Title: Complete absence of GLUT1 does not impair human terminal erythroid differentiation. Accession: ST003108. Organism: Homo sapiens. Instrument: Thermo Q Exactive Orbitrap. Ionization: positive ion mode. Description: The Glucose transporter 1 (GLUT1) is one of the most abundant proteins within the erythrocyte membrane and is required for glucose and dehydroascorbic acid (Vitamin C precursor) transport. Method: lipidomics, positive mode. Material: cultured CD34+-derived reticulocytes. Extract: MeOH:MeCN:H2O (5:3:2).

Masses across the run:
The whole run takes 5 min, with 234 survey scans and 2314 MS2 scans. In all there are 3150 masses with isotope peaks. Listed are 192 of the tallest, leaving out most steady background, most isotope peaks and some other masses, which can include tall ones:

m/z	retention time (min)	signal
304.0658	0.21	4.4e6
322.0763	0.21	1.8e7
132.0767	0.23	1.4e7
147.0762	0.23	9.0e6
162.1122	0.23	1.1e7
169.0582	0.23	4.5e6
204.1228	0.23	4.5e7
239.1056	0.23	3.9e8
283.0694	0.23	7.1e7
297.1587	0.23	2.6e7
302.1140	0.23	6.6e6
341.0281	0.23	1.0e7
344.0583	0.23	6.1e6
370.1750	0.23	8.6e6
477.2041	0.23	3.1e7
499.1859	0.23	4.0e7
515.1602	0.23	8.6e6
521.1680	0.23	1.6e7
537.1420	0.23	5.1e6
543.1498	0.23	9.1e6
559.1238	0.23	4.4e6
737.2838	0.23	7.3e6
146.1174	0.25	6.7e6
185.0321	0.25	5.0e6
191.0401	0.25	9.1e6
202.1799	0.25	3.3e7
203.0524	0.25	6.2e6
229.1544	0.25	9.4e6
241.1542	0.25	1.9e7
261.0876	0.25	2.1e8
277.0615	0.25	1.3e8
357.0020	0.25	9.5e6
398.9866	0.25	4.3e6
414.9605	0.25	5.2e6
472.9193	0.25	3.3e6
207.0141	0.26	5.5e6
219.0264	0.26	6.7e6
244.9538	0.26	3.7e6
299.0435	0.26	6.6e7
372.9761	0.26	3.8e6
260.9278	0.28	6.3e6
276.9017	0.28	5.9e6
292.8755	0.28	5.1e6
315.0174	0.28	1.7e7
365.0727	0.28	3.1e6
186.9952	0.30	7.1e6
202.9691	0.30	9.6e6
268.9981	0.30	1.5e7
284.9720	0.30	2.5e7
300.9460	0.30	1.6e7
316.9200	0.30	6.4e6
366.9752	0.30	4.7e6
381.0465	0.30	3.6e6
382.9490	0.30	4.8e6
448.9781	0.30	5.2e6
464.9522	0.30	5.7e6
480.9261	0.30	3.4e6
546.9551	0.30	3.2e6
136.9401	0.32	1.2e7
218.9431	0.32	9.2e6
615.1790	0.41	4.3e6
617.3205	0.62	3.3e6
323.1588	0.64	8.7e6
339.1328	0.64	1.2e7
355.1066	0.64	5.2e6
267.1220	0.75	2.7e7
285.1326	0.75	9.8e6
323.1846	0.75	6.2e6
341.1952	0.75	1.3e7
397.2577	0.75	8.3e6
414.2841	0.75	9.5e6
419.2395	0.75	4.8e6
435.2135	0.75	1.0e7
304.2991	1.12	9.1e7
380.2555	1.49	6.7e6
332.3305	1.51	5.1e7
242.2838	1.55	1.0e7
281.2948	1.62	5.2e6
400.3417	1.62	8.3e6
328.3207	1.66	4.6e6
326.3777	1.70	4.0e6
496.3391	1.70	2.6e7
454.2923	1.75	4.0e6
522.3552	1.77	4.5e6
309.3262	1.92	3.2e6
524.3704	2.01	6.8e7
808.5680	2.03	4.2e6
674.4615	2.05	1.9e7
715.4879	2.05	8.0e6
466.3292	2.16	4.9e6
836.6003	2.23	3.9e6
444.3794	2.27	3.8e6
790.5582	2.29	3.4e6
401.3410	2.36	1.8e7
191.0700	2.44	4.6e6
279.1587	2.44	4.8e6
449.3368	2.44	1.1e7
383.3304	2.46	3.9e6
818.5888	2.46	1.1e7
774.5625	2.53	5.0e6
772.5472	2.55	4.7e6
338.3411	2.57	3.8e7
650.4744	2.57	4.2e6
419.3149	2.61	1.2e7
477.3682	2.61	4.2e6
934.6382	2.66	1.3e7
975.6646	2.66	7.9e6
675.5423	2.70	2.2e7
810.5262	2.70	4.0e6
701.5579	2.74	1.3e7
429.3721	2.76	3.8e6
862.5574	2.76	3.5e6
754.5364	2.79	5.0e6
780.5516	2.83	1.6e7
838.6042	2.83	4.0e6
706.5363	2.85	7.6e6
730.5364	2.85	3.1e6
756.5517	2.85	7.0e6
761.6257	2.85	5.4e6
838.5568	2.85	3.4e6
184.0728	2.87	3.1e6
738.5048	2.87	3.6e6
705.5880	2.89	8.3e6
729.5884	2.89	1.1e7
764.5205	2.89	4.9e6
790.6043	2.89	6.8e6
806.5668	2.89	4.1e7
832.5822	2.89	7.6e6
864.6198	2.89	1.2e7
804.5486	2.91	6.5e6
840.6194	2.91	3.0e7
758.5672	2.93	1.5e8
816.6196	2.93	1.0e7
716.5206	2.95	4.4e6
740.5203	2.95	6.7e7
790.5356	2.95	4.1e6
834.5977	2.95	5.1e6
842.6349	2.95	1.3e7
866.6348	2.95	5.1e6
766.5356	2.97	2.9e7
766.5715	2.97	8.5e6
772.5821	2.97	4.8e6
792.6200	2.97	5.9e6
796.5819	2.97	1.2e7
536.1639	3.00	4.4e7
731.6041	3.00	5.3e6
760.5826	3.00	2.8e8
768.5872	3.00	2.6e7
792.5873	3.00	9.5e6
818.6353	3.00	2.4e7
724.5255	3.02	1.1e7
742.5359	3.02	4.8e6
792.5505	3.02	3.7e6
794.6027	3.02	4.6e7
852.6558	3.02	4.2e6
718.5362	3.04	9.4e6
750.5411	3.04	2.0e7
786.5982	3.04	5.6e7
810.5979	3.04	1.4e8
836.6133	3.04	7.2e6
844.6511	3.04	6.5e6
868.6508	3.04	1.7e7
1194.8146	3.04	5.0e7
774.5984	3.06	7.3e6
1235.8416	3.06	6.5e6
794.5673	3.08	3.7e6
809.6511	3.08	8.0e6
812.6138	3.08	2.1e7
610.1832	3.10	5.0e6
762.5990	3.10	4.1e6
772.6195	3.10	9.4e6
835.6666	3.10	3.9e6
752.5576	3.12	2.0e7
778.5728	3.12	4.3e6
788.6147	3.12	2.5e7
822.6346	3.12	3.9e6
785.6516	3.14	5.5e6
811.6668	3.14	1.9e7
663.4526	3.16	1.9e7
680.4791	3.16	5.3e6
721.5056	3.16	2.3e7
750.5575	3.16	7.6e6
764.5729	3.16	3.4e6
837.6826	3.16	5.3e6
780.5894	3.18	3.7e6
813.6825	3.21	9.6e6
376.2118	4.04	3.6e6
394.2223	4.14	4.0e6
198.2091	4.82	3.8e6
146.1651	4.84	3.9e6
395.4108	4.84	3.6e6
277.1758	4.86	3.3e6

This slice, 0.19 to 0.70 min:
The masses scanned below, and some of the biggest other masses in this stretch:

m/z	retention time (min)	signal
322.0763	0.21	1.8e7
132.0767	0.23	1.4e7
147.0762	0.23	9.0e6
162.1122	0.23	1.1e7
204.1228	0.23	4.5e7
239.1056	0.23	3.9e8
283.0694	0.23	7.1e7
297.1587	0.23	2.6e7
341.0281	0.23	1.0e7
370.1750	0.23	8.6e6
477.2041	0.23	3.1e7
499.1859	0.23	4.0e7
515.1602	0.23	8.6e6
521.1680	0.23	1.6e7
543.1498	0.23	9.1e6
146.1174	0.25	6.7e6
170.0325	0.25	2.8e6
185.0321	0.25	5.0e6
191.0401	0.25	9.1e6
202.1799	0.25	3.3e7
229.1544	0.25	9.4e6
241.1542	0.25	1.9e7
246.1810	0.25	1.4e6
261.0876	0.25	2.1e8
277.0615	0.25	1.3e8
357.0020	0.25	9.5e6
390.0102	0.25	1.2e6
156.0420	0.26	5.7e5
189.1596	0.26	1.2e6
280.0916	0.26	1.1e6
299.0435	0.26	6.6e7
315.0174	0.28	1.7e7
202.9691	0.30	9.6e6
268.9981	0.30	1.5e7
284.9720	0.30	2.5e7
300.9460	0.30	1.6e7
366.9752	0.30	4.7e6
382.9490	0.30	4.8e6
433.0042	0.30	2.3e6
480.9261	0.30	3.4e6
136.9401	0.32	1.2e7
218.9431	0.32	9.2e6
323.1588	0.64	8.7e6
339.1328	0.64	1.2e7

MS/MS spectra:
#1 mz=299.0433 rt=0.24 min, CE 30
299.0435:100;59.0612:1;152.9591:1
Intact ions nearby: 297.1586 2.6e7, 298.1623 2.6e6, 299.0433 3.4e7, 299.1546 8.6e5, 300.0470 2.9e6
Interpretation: The ion is C8H17KN2NaO4S+. Another ion of the same compound would help confirm this.
Peak assignments: m/z 59.0612 C2H7N2+ | m/z 152.9591 C4H2KO4+ | m/z 299.0435 precursor

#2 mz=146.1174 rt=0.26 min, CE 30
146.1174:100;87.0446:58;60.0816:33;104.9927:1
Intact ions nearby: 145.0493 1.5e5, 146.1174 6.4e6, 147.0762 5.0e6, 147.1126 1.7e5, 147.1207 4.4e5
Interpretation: The ion is C7H16NO2+.
Peak assignments: m/z 60.0816 C3H10N+ | m/z 87.0446 C4H7O2+ | m/z 146.1174 precursor

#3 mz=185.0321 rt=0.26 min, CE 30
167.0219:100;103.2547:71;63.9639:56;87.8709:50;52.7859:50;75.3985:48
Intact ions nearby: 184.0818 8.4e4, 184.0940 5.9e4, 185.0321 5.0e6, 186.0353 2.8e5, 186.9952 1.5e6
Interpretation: The ion is C5H10KN2O3+. Another ion of the same compound would help confirm this. Much of the strong signal is not assigned to this ion.

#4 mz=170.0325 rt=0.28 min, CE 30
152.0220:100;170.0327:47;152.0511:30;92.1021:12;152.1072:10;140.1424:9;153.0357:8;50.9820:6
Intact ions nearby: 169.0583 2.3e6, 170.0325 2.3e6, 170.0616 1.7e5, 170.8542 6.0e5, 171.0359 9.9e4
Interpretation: [M+K]+ of C4H9N3O2, probably Creatine, CN(CC(=O)O)C(=N)N. Likely class: Carboxylic acids and derivatives. Another ion of the same compound would help confirm this.
Peak assignments: m/z 152.0220 C4H7KN3O+ | m/z 170.0327 precursor

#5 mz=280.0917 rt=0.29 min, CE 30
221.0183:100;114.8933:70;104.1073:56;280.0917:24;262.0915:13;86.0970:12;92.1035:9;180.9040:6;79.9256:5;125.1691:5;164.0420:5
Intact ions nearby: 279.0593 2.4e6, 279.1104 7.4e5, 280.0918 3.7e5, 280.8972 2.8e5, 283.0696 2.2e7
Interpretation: [M+Na]+ of C8H20NO6P; best candidate, uncertain: Glycero-3-phosphocholine, C[N+](C)(C)CCOP(=O)([O-])OCC(O)CO. Likely class: Glycerophospholipids. The spectrum may be mixed.
Peak assignments: m/z 86.0970 C5H12N+ | m/z 104.1073 C5H14NO+ | m/z 221.0183 C5H11NaO6P+ | m/z 280.0917 precursor
Chance of each structure for C8H20NO6P [M+Na]+: Glycero-3-phosphocholine, C[N+](C)(C)CCOP(=O)([O-])OCC(O)CO (0.68) | beta-glycerylphosphocholine, C[N+](C)(C)CCOP(=O)([O-])OC(CO)CO (0.17) | something else (0.15)

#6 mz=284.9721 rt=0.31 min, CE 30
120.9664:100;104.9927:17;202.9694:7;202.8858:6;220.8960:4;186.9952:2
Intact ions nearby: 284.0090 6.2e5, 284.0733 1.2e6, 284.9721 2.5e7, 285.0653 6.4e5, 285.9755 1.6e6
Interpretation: Likely inorganic or metal-containing ion.

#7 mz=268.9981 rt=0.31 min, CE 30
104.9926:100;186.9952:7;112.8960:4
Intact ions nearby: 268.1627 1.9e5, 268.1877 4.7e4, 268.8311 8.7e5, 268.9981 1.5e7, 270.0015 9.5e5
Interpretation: Probably not a sample metabolite as such: salt cluster ion, C6H9O6Na4+.

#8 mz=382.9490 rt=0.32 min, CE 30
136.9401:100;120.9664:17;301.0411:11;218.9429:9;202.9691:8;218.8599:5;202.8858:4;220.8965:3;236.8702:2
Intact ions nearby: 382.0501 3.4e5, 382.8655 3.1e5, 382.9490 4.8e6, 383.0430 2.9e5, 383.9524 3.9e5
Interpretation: Likely inorganic or metal-containing ion.

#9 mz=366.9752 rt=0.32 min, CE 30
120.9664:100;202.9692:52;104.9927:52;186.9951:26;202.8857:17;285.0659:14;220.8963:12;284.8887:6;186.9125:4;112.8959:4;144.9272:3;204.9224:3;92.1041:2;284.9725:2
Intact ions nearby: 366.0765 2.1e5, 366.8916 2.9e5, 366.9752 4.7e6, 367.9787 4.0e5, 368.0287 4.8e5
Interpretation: Probably not a sample metabolite as such: salt cluster ion, C6H12O10PNa4+.

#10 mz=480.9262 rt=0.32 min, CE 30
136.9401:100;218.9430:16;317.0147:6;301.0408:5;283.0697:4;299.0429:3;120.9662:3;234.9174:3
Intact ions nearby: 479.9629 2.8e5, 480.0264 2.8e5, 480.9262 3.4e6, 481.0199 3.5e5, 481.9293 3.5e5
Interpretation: Likely inorganic or metal-containing ion.

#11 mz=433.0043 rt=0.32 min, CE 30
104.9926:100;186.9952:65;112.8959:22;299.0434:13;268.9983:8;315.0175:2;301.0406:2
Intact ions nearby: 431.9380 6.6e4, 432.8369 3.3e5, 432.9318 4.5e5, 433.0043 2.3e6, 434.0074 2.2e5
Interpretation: Probably not a sample metabolite as such: salt cluster ion, C10H15O10Na6+.

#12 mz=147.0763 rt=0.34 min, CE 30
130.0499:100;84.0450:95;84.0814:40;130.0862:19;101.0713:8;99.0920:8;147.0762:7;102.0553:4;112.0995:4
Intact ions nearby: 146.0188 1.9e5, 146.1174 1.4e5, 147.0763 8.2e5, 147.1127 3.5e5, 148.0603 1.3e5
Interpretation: Elutes with scan 3, and the two masses fit one molecule, C5H10N2O3, as [M+K]+ there and [M+H]+ here. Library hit: Glutamine; C5H10N2O3; [M+H]+; N=C(O)CCC(N)C(=O)O. No standard was run, so an isomer is possible. Compound class: Organic acids and derivatives > Carboxylic acids and derivatives.
Peak assignments: m/z 84.0450 C4H6NO+ | m/z 101.0713 C4H9N2O+ | m/z 102.0553 C4H8NO2+ | m/z 130.0499 C5H8NO3+ | m/z 147.0762 precursor

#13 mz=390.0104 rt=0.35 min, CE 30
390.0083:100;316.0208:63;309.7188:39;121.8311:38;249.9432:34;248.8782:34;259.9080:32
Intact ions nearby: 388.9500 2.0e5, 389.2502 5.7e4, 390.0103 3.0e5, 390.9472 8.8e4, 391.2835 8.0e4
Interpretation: Likely inorganic or metal-containing ion.

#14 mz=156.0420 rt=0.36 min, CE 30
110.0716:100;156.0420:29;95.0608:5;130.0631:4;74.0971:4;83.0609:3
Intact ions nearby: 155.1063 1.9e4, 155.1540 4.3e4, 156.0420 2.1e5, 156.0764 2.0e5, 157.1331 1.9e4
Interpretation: Unassigned. The spectrum may be mixed.

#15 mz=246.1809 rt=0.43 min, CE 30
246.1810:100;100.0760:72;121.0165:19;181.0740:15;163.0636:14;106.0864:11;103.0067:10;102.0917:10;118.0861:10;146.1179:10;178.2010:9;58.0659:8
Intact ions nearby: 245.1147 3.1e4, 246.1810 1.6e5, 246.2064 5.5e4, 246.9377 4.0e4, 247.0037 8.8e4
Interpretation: The ion is C11H24N3O3+. Another ion of the same compound would help confirm this.
Peak assignments: m/z 58.0659 C3H8N+ | m/z 100.0760 C5H10NO+ | m/z 102.0917 C5H12NO+ | m/z 106.0864 C4H12NO2+ | m/z 118.0861 C5H12NO2+ | m/z 146.1179 C7H16NO2+ | m/z 246.1810 precursor

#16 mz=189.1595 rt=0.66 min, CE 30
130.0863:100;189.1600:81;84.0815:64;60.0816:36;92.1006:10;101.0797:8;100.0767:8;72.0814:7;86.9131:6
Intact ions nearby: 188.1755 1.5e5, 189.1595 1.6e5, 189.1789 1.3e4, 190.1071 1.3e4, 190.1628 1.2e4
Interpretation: The ion is C9H21N2O2+. Likely class: Carboxylic acids and derivatives.
Peak assignments: m/z 60.0816 C3H10N+ | m/z 72.0814 C4H10N+ | m/z 84.0815 C5H10N+ | m/z 100.0767 C5H10NO+ | m/z 130.0863 C6H12NO2+ | m/z 189.1600 precursor

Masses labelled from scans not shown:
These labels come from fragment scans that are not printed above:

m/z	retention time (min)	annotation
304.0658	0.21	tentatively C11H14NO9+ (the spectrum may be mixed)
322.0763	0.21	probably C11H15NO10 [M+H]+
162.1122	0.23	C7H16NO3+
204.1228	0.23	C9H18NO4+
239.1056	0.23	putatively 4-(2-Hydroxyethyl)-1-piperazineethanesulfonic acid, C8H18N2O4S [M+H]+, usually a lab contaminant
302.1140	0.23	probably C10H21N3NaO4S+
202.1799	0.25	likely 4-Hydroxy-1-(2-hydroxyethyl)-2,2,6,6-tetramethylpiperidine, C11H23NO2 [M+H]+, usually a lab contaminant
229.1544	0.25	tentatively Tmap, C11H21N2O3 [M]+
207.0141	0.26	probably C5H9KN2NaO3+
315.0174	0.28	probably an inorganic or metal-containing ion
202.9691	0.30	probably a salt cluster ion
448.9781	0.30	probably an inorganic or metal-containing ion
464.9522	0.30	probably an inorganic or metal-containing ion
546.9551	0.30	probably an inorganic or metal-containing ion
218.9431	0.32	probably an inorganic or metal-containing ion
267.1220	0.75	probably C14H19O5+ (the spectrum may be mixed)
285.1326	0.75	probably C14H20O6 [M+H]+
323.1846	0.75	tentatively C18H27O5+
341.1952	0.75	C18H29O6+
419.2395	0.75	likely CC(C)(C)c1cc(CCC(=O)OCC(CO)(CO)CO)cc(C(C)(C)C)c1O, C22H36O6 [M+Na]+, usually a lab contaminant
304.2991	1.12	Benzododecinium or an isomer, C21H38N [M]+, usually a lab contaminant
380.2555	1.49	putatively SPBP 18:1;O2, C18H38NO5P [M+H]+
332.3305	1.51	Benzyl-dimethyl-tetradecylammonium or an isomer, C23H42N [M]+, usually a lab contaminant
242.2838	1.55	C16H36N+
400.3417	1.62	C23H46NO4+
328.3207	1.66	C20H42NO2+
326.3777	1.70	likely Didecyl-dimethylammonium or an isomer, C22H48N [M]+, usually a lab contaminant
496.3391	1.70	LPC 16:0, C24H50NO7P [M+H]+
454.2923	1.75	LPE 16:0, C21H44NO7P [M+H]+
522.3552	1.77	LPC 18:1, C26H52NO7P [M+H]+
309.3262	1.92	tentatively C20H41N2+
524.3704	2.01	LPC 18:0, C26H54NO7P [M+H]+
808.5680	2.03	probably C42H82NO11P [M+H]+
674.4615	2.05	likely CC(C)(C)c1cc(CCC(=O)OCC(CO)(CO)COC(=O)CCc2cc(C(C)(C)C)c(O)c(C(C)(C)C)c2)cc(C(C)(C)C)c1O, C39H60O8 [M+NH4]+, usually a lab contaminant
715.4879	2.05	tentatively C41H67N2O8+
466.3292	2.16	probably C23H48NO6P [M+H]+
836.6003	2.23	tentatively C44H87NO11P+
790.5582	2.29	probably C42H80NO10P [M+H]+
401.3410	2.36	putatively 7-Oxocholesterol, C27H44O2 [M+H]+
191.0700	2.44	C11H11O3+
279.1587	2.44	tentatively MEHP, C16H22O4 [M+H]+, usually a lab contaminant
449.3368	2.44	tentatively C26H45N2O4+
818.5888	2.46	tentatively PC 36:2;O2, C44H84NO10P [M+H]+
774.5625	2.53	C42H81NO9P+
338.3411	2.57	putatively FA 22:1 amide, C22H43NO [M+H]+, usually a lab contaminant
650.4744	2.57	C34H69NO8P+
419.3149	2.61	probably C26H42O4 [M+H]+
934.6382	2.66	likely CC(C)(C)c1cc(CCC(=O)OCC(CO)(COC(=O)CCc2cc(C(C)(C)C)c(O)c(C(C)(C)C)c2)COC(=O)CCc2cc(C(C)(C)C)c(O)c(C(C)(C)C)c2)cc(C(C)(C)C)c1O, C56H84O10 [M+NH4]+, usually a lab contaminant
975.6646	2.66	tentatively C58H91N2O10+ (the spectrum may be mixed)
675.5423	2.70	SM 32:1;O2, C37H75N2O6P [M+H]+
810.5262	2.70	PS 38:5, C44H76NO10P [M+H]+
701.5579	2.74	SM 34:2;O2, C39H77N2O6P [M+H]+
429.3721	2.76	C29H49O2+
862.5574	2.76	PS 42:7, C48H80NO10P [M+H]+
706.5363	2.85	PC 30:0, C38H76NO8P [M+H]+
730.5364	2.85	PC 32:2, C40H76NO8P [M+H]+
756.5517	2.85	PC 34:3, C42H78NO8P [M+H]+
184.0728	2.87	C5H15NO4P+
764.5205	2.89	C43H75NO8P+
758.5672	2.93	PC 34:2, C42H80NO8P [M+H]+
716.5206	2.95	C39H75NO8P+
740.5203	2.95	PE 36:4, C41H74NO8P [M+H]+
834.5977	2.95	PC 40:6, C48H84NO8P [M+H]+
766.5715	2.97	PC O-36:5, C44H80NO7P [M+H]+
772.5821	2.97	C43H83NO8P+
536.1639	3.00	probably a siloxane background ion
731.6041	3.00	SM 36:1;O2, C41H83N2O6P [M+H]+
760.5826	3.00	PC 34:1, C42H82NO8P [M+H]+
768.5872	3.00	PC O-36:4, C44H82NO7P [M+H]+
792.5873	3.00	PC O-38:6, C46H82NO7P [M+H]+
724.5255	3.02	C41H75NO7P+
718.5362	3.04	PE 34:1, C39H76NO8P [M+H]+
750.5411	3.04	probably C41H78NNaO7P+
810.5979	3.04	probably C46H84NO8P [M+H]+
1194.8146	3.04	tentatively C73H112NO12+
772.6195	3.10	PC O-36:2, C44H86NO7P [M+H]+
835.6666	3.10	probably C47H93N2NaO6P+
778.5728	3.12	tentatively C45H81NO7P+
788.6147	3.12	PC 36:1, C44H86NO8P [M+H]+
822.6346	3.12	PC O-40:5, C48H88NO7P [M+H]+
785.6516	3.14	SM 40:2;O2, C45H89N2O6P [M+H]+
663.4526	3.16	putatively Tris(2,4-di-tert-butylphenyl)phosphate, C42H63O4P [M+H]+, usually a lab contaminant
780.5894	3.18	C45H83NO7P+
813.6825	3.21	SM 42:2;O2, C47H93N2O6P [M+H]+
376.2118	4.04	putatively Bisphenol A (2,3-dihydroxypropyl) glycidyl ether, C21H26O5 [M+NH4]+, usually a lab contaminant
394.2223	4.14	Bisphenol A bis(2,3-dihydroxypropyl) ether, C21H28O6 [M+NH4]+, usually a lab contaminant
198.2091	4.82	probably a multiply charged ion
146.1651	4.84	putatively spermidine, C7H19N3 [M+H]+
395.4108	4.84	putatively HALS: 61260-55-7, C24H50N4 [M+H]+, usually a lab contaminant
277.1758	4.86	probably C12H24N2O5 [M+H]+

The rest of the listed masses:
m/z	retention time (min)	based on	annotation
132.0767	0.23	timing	probably [M+H]+ of the molecule that gives 170.0325 (likely Creatine)
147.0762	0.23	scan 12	putatively Glutamine, C5H10N2O3 [M+H]+
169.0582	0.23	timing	probably [M+Na]+ of the molecule that gives 147.0762 (putatively Glutamine)
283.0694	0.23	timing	probably [M+2Na-H]+ of the molecule that gives 239.1056 (C8H18N2O4S), usually a lab contaminant
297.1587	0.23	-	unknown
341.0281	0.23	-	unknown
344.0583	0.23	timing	probably [M+Na]+ of the molecule that gives 322.0763 (C11H15NO10)
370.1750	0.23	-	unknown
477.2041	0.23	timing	probably [2M+H]+ of the molecule that gives 239.1056 (C8H18N2O4S), usually a lab contaminant
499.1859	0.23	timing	probably [2M+Na]+ of the molecule that gives 239.1056 (C8H18N2O4S), usually a lab contaminant
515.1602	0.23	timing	probably [2M+K]+ of the molecule that gives 239.1056 (C8H18N2O4S), usually a lab contaminant
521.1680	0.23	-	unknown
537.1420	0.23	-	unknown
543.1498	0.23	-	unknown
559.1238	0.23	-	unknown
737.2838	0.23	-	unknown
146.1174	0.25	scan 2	C7H16NO2+
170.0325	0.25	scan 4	likely Creatine, C4H9N3O2 [M+K]+
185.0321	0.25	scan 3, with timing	probably [M+K]+ of the molecule that gives 147.0762 (putatively Glutamine)
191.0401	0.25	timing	probably [M+2Na-H]+ of the molecule that gives 147.0762 (putatively Glutamine)
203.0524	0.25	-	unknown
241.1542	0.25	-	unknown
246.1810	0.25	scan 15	probably C11H24N3O3+
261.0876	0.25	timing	probably [M+Na]+ of the molecule that gives 239.1056 (C8H18N2O4S), usually a lab contaminant
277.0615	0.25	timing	probably [M+K]+ of the molecule that gives 239.1056 (C8H18N2O4S), usually a lab contaminant
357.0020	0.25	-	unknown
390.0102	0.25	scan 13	probably an inorganic or metal-containing ion
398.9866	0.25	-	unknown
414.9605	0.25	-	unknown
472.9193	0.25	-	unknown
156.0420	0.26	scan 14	unknown
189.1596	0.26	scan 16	C9H21N2O2+
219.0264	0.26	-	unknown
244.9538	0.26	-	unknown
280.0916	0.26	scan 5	tentatively Glycero-3-phosphocholine, C8H20NO6P [M+Na]+ (the spectrum may be mixed)
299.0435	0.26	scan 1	probably C8H17KN2NaO4S+
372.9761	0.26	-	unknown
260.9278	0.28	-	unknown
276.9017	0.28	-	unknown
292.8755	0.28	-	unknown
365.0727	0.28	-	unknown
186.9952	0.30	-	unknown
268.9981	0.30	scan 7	probably a salt cluster ion
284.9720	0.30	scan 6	probably an inorganic or metal-containing ion
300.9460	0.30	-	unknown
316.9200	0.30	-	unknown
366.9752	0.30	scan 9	probably a salt cluster ion
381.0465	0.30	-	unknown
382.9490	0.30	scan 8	probably an inorganic or metal-containing ion
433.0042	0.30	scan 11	probably a salt cluster ion
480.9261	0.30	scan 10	probably an inorganic or metal-containing ion
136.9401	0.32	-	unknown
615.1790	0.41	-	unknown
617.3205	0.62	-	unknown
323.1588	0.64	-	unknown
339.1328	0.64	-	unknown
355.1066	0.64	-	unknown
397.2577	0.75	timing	probably [M+H]+ of the molecule that gives 419.2395 (C22H36O6), usually a lab contaminant
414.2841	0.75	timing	probably [M+NH4]+ of the molecule that gives 419.2395 (C22H36O6), usually a lab contaminant
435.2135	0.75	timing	probably [M+K]+ of the molecule that gives 419.2395 (C22H36O6), usually a lab contaminant
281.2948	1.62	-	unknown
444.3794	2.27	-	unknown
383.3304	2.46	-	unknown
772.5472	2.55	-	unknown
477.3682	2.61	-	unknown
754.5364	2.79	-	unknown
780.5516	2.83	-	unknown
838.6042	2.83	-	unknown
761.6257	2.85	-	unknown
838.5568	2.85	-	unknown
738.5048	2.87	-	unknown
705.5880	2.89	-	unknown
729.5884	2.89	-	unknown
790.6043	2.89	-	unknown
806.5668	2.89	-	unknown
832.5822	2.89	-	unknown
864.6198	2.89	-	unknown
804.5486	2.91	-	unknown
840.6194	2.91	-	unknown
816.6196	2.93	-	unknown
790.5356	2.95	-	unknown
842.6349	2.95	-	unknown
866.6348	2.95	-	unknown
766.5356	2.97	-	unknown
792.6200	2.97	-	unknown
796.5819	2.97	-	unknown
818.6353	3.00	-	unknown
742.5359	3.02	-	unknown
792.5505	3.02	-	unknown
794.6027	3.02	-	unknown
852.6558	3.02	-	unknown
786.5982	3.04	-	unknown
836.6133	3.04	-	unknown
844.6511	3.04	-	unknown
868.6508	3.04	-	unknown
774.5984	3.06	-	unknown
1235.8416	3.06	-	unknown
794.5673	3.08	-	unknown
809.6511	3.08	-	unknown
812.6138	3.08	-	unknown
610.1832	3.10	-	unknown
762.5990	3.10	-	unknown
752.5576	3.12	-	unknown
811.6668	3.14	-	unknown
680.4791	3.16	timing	probably [M+NH4]+ of the molecule that gives 663.4526 (putatively Tris(2,4-di-tert-butylphenyl)phosphate), usually a lab contaminant
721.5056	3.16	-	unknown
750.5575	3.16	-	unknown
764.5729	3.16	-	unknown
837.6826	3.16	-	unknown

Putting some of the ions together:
- At 0.21 min, 2 masses probably come from one molecule, C11H15NO10: 322.0763 [M+H]+ and 344.0583 [M+Na]+.
- At 0.23 min, 4 masses probably come from one molecule, putatively Glutamine (C5H10N2O3): 147.0762 [M+H]+, 169.0582 [M+Na]+, 185.0321 [M+K]+ and 191.0401 [M+2Na-H]+.
- At 0.23 min, 7 masses probably come from one molecule, putatively 4-(2-Hydroxyethyl)-1-piperazineethanesulfonic acid (C8H18N2O4S), usually a lab contaminant: 239.1056 [M+H]+, 261.0876 [M+Na]+, 277.0615 [M+K]+, 283.0694 [M+2Na-H]+, 477.2041 [2M+H]+, 499.1859 [2M+Na]+ and 515.1602 [2M+K]+.
- At 0.25 min, 2 masses probably come from one molecule, likely Creatine (C4H9N3O2): 170.0325 [M+K]+ and 132.0767 [M+H]+.
- At 0.75 min, 4 masses probably come from one molecule, likely CC(C)(C)c1cc(CCC(=O)OCC(CO)(CO)CO)cc(C(C)(C)C)c1O (C22H36O6), usually a lab contaminant: 419.2395 [M+Na]+, 397.2577 [M+H]+, 414.2841 [M+NH4]+ and 435.2135 [M+K]+.
- At 3.16 min, 2 masses probably come from one molecule, putatively Tris(2,4-di-tert-butylphenyl)phosphate (C42H63O4P), usually a lab contaminant: 663.4526 [M+H]+ and 680.4791 [M+NH4]+.